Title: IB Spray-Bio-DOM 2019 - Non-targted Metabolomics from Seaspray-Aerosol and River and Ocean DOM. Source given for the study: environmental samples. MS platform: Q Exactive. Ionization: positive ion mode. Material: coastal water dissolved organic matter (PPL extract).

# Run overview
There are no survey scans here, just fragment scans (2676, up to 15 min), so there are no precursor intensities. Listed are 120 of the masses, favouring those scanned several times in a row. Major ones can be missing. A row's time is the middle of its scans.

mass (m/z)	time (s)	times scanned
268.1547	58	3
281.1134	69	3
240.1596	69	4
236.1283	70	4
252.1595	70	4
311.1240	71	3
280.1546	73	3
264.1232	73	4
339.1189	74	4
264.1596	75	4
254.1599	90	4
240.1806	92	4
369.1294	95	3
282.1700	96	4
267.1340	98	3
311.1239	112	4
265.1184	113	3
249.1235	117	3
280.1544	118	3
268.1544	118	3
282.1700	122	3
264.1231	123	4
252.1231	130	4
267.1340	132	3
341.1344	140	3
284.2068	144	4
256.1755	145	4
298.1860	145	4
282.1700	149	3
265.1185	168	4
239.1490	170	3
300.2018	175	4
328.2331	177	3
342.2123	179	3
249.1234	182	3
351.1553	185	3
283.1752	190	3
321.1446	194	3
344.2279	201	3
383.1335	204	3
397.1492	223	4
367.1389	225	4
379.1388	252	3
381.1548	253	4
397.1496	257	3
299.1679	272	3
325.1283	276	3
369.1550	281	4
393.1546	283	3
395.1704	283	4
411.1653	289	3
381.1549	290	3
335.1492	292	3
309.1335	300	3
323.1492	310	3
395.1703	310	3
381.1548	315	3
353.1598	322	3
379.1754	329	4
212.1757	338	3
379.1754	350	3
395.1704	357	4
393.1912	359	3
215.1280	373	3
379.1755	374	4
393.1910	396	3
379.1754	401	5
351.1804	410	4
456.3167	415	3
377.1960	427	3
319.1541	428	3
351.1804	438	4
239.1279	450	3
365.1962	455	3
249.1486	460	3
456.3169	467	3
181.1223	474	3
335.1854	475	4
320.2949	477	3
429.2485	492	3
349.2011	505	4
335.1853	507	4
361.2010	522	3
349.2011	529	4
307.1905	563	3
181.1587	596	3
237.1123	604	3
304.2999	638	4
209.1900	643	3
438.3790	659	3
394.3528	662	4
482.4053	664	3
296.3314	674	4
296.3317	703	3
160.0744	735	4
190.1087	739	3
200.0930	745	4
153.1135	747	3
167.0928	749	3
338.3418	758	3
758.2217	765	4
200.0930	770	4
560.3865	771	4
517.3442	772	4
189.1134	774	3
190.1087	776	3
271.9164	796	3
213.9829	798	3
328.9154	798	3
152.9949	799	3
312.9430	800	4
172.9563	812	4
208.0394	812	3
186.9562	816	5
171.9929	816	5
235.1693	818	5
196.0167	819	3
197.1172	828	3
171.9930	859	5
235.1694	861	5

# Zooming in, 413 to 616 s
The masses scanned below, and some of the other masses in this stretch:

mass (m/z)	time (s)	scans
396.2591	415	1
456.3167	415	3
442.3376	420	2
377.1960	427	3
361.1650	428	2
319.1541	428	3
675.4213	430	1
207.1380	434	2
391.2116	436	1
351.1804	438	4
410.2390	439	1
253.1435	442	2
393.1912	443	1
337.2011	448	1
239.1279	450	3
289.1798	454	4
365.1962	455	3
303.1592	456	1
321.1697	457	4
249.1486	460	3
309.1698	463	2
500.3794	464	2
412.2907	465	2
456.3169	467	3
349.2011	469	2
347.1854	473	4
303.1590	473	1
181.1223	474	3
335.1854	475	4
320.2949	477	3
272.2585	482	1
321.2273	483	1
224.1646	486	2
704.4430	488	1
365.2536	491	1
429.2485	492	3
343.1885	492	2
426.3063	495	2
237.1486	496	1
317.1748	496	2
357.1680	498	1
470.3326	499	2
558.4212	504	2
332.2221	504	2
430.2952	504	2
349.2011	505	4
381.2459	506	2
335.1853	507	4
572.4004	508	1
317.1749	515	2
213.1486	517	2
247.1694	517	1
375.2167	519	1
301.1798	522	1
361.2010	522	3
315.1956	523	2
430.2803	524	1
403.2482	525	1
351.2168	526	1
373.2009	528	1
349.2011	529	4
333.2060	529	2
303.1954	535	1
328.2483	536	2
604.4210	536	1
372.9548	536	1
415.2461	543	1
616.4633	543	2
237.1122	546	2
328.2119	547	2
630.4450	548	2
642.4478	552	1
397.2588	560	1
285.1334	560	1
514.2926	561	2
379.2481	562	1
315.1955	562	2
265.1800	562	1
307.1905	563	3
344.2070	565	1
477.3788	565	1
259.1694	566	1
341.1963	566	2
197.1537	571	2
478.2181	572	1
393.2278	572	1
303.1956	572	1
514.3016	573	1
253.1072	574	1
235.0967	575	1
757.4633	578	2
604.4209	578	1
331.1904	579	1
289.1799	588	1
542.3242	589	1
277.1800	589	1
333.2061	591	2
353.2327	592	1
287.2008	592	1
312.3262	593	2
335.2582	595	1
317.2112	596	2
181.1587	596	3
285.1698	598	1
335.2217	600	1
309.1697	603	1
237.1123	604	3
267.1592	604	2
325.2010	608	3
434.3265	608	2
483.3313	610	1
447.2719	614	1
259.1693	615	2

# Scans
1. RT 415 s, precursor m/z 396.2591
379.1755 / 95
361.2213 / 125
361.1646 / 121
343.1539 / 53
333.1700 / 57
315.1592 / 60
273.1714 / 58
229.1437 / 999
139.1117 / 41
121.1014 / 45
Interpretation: Precursor loses H2O + NH3 to 361.2213. Fragments: 361.2213 C18H33O7+, 139.1117 C9H15O+, 121.1014 C9H13+. Ion formula C18H38NO8+; adduct and structure open. Much of the strong signal is not assigned to this ion.

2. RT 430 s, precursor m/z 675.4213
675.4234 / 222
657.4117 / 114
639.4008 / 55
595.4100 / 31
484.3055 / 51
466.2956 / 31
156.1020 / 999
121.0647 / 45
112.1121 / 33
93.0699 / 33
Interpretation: Precursor loses H2O to 657.4117. Low-mass fragments fit 156.1020 C8H14NO2+. Candidate ion formulas, none certain: C37H59N2O9+ 0.77. The first would be C37H58N2O9 as [M+H]+.

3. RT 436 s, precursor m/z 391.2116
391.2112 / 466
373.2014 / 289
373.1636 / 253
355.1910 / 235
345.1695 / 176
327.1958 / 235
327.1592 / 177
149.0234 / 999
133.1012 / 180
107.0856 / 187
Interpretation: Precursor loses H2O to 373.2014, 2 H2O to 355.1910, C2H6O to 345.1695, CH2O2 + H2O to 327.1958. Ion formula C22H31O6+; adduct and structure open. This scan alone may not settle the call. Estimated probability 0.98.

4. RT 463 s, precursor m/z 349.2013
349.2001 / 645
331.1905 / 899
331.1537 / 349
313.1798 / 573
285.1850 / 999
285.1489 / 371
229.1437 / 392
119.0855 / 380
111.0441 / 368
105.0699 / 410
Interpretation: Ion formula C20H29O5+; adduct and structure open. Estimated probability 1.00. Likely class: Prenol lipids.

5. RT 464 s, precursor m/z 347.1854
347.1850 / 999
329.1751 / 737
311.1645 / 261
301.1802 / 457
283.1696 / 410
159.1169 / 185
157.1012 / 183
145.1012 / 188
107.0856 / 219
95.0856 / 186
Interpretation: Ion formula C20H27O5+; adduct and structure open. Estimated probability 1.00.

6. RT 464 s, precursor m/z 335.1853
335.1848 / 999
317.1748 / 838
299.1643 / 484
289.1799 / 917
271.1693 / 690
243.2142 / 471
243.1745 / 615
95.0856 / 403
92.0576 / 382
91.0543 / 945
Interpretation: Ion formula C19H27O5+; adduct and structure open. Estimated probability 0.99.

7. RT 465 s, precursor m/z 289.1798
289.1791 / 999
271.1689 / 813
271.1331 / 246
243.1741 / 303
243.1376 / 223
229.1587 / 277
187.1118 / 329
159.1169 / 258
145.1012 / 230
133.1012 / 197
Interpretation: Ion formula C18H25O3+; adduct and structure open. Estimated probability 1.00.

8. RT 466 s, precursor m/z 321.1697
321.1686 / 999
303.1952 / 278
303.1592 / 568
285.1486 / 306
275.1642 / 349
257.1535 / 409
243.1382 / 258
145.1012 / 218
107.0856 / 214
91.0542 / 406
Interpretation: Assigned product ions: 303.1592 C18H23O4+, 257.1535 C17H21O2+, 91.0542 C7H7+. Likely formula C18H24O5 ([M+H]+, ion C18H25O5+). Estimated probability 0.90.

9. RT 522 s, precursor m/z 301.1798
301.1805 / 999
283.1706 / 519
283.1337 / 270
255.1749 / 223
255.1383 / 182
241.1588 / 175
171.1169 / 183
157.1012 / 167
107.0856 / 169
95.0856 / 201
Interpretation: Precursor loses CH2O2 to 255.1749, C2H6O to 255.1383, C2H4O2 to 241.1588. Peaks explained: 255.1749 C18H23O+, 255.1383 C17H19O2+, 171.1169 C13H15+, 95.0856 C7H11+. Ion formula C19H25O3+; adduct and structure open. Estimated probability 1.00.

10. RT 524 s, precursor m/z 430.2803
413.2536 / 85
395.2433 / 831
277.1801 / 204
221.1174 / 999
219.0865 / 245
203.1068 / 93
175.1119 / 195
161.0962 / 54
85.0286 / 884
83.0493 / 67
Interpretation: Ion formula C22H40NO7+; adduct and structure open. Estimated probability 0.91.

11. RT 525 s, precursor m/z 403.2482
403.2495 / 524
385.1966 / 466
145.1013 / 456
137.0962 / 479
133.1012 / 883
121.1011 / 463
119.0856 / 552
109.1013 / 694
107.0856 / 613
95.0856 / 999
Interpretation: Assigned ions: 133.1012 C10H13+, 109.1013 C8H13+, 95.0856 C7H11+. Ion formula C24H35O5+; adduct and structure open. Estimated probability 1.00.

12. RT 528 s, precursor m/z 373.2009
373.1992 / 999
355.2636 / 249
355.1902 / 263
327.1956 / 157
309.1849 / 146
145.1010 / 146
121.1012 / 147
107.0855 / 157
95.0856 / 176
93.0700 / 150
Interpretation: Ion formula C22H29O5+; adduct and structure open. Estimated probability 0.99.

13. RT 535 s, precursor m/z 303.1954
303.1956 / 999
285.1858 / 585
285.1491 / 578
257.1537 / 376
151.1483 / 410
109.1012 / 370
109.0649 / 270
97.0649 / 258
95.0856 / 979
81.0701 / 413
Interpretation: Ion formula C19H27O3+; adduct and structure open. Estimated probability 0.99.

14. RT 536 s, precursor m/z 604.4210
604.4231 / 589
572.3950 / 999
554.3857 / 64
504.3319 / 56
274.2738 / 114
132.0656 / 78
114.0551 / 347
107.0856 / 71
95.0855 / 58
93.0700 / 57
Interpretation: Assigned product ions: 572.3950 C34H54NO6+, 274.2738 C16H36NO2+, 132.0656 C5H10NO3+, 114.0551 C5H8NO2+. Ion formula C35H58NO7+; adduct and structure open. Estimated probability 0.99.

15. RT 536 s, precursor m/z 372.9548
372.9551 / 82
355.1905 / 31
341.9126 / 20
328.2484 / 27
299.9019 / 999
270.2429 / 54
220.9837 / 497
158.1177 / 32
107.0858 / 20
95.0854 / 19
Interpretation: Likely formula C13H14Br2N2O ([M+H]+, ion C13H15Br2N2O+). Estimated probability 0.97. Likely class: Indoles and derivatives.

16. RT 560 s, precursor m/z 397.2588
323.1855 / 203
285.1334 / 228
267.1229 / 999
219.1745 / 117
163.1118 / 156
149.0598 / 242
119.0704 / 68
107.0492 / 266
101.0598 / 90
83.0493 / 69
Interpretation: Assigned ions: 323.1855 C18H27O5+, 285.1334 C14H21O6+, 267.1229 C14H19O5+, 163.1118 C11H15O+, 149.0598 C9H9O2+, 107.0492 C7H7O+. Ion formula C22H37O6+; adduct and structure open. Estimated probability 0.99. Likely class: Fatty Acyls.

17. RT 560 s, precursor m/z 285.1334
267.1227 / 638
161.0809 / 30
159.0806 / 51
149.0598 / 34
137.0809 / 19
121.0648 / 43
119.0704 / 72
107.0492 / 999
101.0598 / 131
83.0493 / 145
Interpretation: Assigned ions: 267.1227 C14H19O5+, 159.0806 C11H11O+, 119.0704 C5H11O3+, 107.0492 C7H7O+, 101.0598 C5H9O2+, 83.0493 C5H7O+. Ion formula C14H21O6+; adduct and structure open. Estimated probability 1.00. Likely class: Fatty Acyls.

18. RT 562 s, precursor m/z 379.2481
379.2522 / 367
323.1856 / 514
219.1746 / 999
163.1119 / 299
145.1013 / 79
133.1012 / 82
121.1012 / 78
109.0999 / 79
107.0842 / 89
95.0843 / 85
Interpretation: Likely formula C22H34O5 ([M+H]+, ion C22H35O5+). Estimated probability 0.92.
Ranked candidates for C22H34O5 [M+H]+:
CCCCC(C(=O)O)C(=O)OCc1cc(C(C)(C)C)c(O)c(C(C)(C)C)c1 6%
CCCCC(Cc1cc(C(C)(C)C)c(O)c(C(C)(C)C)c1)(C(=O)O)C(=O)O 4%
not listed 90%

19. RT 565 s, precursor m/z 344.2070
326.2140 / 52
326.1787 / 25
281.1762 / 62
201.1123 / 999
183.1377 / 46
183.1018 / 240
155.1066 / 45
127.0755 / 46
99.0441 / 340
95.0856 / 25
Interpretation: Ion formula C17H30NO6+; adduct and structure open. Estimated probability 0.95.

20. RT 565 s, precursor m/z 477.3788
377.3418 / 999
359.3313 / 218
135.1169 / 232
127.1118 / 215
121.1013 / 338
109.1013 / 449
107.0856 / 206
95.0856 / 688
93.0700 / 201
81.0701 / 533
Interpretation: Likely formula C26H52O7 ([M+H]+, ion C26H53O7+). Estimated probability 0.92.

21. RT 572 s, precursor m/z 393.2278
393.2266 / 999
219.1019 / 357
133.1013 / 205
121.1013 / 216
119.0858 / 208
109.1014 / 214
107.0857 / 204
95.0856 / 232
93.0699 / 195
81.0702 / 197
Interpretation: Best ion formula, uncertain: C22H33O6+. Estimated probability 0.57.

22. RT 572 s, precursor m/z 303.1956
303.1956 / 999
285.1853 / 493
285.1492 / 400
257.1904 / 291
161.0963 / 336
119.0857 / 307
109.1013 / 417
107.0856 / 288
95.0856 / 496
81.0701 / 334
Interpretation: Assigned ions: 285.1853 C19H25O2+, 161.0963 C11H13O+, 119.0857 C9H11+, 109.1013 C8H13+, 95.0856 C7H11+, 81.0701 C6H9+. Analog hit: parthenolide | C=C1C(=O)OC2C1CCC(C)=CCCC1(C)OC21 | [M+H]+ | delta +54.0470 | +C4H6. That gives C19H26O3 ([M+H]+). The scaffold is a hypothesis.

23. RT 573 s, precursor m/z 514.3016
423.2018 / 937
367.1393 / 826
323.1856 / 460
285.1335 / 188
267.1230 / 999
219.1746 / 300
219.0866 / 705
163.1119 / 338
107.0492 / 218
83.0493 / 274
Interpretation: Fragment formulas: 323.1856 C18H27O5+, 267.1230 C14H19O5+, 219.0866 C9H15O6+. Likely formula C26H40O9 ([M+NH4]+, ion C26H44NO9+). Estimated probability 0.97. Likely class: Benzene and substituted derivatives.
Ranked candidates for C26H40O9 [M+NH4]+:
CC(C)(C)c1cc(CCC(=O)OCC(CO)(CO)COC(=O)CCC(=O)O)cc(C(C)(C)C)c1O (in silico) 17%
not listed 83%

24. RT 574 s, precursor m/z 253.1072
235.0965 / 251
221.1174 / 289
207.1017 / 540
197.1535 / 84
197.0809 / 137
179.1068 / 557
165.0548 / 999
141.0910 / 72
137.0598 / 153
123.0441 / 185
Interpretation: Assigned product ions: 207.1017 C12H15O3+, 179.1068 C11H15O2+, 165.0548 C9H9O3+. Ion formula C13H17O5+; adduct and structure open. Estimated probability 1.00.

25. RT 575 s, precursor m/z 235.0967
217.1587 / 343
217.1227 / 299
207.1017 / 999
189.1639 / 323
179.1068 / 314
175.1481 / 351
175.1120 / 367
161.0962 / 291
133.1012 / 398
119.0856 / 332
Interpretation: Ion formula C13H15O4+; adduct and structure open. Estimated probability 1.00.

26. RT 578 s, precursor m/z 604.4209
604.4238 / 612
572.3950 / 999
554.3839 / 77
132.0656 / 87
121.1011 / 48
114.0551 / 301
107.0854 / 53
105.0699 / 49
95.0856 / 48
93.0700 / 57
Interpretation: Ion formula C35H58NO7+; adduct and structure open. Estimated probability 0.99.

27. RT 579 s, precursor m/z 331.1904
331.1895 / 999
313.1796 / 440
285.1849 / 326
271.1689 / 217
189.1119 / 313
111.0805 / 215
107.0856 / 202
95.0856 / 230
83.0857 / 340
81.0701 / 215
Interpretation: Ion formula C20H27O4+; adduct and structure open. Estimated probability 0.99.

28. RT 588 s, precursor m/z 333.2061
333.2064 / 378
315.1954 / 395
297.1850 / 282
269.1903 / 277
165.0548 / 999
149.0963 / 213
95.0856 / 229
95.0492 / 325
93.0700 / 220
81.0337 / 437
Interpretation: Likely formula C20H28O4 ([M+H]+, ion C20H29O4+). Estimated probability 0.74.

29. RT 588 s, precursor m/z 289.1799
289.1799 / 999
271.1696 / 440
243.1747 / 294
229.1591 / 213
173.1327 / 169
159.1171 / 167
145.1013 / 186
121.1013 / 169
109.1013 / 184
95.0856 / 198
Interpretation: Fragments: 271.1696 C18H23O2+, 243.1747 C17H23O+, 229.1591 C16H21O+, 145.1013 C11H13+, 109.1013 C8H13+, 95.0856 C7H11+. Ion formula C18H25O3+; adduct and structure open. Estimated probability 0.99.

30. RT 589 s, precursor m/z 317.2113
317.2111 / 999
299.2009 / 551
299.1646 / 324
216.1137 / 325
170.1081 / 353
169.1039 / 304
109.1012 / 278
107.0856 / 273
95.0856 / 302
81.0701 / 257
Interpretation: Assigned product ions: 299.2009 C20H27O2+, 95.0856 C7H11+. Ion formula C20H29O3+; adduct and structure open. Estimated probability 1.00.

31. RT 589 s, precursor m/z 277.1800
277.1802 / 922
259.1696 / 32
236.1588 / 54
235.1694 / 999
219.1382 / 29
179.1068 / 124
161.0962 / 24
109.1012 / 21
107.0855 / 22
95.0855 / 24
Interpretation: Fragment formulas: 235.1694 C15H23O2+, 179.1068 C11H15O2+. Ion formula C17H25O3+; adduct and structure open. Estimated probability 0.99.

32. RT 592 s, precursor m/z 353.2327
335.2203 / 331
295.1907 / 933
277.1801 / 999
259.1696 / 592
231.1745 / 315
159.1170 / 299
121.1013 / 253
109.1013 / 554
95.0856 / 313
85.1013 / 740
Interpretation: Peaks explained: 295.1907 C17H27O4+, 277.1801 C17H25O3+. Ion formula C20H33O5+; adduct and structure open. Estimated probability 1.00.

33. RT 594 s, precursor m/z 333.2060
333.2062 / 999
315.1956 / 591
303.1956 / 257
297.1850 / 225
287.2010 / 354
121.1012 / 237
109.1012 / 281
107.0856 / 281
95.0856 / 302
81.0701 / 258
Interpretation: Level 3: related to the [M+H-H2O]+ ion of 12,15-dihydroxy-7-methyl-8-oxabicyclo[11.3.0]hexadeca-2,10-dien-9-one, CC1CCCC=CC2CC(O)CC2C(O)C=CC(=O)O1, with +C4H6O (+70.0419 Da). Ion formula C20H29O4+. Treat the relationship as a lead only.

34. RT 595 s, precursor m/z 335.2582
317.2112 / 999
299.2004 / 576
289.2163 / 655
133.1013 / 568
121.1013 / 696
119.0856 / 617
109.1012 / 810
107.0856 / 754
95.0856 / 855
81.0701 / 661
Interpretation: Precursor loses C2H6O to 289.2163. Ion formula C21H35O3+; adduct and structure open. Estimated probability 1.00.

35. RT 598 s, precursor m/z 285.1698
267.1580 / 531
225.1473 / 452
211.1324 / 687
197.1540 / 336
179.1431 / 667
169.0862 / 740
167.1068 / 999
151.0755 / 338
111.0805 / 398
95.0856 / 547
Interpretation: Ion formula C15H25O5+; adduct and structure open. Estimated probability 0.99.

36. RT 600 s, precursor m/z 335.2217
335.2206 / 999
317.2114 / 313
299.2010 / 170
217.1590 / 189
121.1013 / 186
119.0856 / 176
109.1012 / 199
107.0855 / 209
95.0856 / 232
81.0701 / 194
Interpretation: Peaks explained: 109.1012 C8H13+, 107.0855 C8H11+, 95.0856 C7H11+, 81.0701 C6H9+. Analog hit: 7-ethenyl-1,4a,7-trimethyl-6-oxo-2,3,4,8,8a,9,10,10a-octahydrophenanthrene-1-carboxylic acid | C=CC1(C)CC2CCC3C(C)(C(=O)O)CCCC3(C)C2=CC1=O | [M+H]+ | delta +18.0106 | +H2O. That gives C20H31O4+. The formula is firmer than the structure.

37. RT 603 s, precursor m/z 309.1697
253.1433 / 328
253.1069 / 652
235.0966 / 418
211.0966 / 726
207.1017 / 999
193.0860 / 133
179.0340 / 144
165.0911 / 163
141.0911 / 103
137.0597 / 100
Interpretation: Precursor loses C4H8 to 253.1069. Likely formula C17H24O5 ([M+H]+, ion C17H25O5+). Estimated probability 0.86.

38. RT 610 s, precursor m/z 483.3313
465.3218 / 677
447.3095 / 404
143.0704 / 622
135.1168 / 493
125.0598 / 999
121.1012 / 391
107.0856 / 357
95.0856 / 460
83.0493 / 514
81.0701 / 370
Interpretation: Peaks explained: 465.3218 C27H45O6+, 125.0598 C7H9O2+. Ion formula C27H47O7+; adduct and structure open. Estimated probability 0.99.

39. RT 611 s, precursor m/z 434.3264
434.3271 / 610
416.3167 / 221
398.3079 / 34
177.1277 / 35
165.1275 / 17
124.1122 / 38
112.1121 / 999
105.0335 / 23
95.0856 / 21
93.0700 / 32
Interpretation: Assigned ions: 416.3167 C26H42NO3+, 112.1121 C7H14N+. Ion formula C26H44NO4+; adduct and structure open. Estimated probability 1.00. Likely class: Steroids and steroid derivatives.

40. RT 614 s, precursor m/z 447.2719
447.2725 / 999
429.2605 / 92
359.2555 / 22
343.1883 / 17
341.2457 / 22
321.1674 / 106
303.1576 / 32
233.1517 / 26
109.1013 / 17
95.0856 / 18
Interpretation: Fragment formulas: 429.2605 C24H38NaO5+, 359.2555 C21H36NaO3+, 341.2457 C21H34NaO2+, 321.1674 C16H26NaO5+, 303.1576 C16H24NaO4+, 233.1517 C13H22NaO2+. Likely formula C24H40O6 ([M+Na]+, ion C24H40NaO6+). Estimated probability 0.99.

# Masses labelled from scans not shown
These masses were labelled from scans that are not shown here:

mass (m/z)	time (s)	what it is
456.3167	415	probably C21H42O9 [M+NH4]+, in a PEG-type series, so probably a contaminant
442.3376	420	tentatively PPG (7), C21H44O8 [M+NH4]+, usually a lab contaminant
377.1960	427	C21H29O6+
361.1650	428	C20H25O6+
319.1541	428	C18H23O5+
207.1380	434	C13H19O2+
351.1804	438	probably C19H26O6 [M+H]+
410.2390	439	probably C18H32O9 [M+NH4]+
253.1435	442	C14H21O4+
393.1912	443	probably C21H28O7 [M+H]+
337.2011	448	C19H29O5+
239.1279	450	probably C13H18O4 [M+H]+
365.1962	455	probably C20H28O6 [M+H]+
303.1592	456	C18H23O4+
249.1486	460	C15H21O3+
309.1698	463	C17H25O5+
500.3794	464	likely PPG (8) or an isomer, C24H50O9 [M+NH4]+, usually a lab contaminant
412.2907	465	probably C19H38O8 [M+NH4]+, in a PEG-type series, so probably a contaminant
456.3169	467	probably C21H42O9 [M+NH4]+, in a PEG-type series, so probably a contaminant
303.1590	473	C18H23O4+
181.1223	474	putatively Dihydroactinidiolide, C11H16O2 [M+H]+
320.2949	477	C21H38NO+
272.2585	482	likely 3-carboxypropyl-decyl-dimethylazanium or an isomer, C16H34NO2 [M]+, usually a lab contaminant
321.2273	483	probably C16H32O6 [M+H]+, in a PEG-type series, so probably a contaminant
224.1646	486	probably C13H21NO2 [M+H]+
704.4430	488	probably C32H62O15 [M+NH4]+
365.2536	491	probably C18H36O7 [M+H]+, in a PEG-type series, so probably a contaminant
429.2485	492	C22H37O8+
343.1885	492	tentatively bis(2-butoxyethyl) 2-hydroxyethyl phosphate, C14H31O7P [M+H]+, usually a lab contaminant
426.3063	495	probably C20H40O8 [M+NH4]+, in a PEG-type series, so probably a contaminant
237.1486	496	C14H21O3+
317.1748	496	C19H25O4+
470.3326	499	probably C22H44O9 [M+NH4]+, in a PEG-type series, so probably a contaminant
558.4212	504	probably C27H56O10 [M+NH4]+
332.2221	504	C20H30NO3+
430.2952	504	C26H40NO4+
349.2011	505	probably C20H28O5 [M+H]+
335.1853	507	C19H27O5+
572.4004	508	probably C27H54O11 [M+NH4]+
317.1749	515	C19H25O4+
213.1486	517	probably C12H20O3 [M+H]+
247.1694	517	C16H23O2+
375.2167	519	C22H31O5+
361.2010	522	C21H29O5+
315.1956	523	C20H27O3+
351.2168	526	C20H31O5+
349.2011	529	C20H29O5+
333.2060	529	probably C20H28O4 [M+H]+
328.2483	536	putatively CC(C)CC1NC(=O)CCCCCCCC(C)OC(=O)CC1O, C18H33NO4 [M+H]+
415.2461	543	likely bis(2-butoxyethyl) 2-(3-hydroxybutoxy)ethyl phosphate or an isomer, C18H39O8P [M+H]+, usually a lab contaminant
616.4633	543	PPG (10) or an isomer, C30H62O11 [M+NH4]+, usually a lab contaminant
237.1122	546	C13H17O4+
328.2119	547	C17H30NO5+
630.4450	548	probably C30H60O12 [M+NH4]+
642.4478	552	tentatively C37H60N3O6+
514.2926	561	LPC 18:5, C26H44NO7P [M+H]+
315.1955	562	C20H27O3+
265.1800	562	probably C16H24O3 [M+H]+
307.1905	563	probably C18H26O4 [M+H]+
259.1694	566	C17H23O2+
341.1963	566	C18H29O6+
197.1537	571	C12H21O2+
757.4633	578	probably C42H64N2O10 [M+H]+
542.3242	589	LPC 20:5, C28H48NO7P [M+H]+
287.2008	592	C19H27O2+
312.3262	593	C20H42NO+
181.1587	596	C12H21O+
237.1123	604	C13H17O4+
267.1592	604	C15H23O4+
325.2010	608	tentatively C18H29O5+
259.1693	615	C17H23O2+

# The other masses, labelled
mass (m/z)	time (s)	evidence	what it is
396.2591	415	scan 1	probably C18H38NO8+ (the spectrum may be mixed)
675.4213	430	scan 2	unassigned
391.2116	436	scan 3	probably C22H31O6+
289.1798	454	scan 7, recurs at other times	C18H25O3+ (perhaps background, or a peak's tail)
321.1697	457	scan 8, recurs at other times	probably C18H24O5 [M+H]+ (perhaps background, or a peak's tail)
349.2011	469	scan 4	C20H29O5+
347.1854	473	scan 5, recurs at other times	C20H27O5+ (perhaps background, or a peak's tail)
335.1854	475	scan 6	C19H27O5+
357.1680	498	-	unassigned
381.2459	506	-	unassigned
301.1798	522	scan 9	C19H25O3+
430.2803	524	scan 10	C22H40NO7+
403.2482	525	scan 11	C24H35O5+
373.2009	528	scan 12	C22H29O5+
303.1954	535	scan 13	C19H27O3+
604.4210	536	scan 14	C35H58NO7+
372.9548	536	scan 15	probably C13H14Br2N2O [M+H]+
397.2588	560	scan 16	C22H37O6+
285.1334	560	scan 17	C14H21O6+
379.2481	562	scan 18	probably C22H34O5 [M+H]+
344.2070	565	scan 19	C17H30NO6+
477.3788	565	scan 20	probably C26H52O7 [M+H]+
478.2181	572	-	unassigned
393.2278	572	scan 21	tentatively C22H33O6+
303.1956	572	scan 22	probably C19H26O3 [M+H]+
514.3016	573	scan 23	probably C26H40O9 [M+NH4]+
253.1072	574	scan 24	C13H17O5+
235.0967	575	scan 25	C13H15O4+
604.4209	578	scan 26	C35H58NO7+
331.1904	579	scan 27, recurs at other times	C20H27O4+ (perhaps background, or a peak's tail)
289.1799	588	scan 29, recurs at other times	C18H25O3+ (perhaps background, or a peak's tail)
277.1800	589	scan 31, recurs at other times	C17H25O3+ (perhaps background, or a peak's tail)
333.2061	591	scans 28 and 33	probably C20H28O4 [M+H]+
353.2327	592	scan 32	C20H33O5+
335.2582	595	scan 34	C21H35O3+
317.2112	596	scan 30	C20H29O3+
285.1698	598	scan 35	C15H25O5+
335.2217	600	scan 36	C20H31O4+
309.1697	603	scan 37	probably C17H24O5 [M+H]+
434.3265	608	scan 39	C26H44NO4+
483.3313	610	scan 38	C27H47O7+
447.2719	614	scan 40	probably C24H40O6 [M+Na]+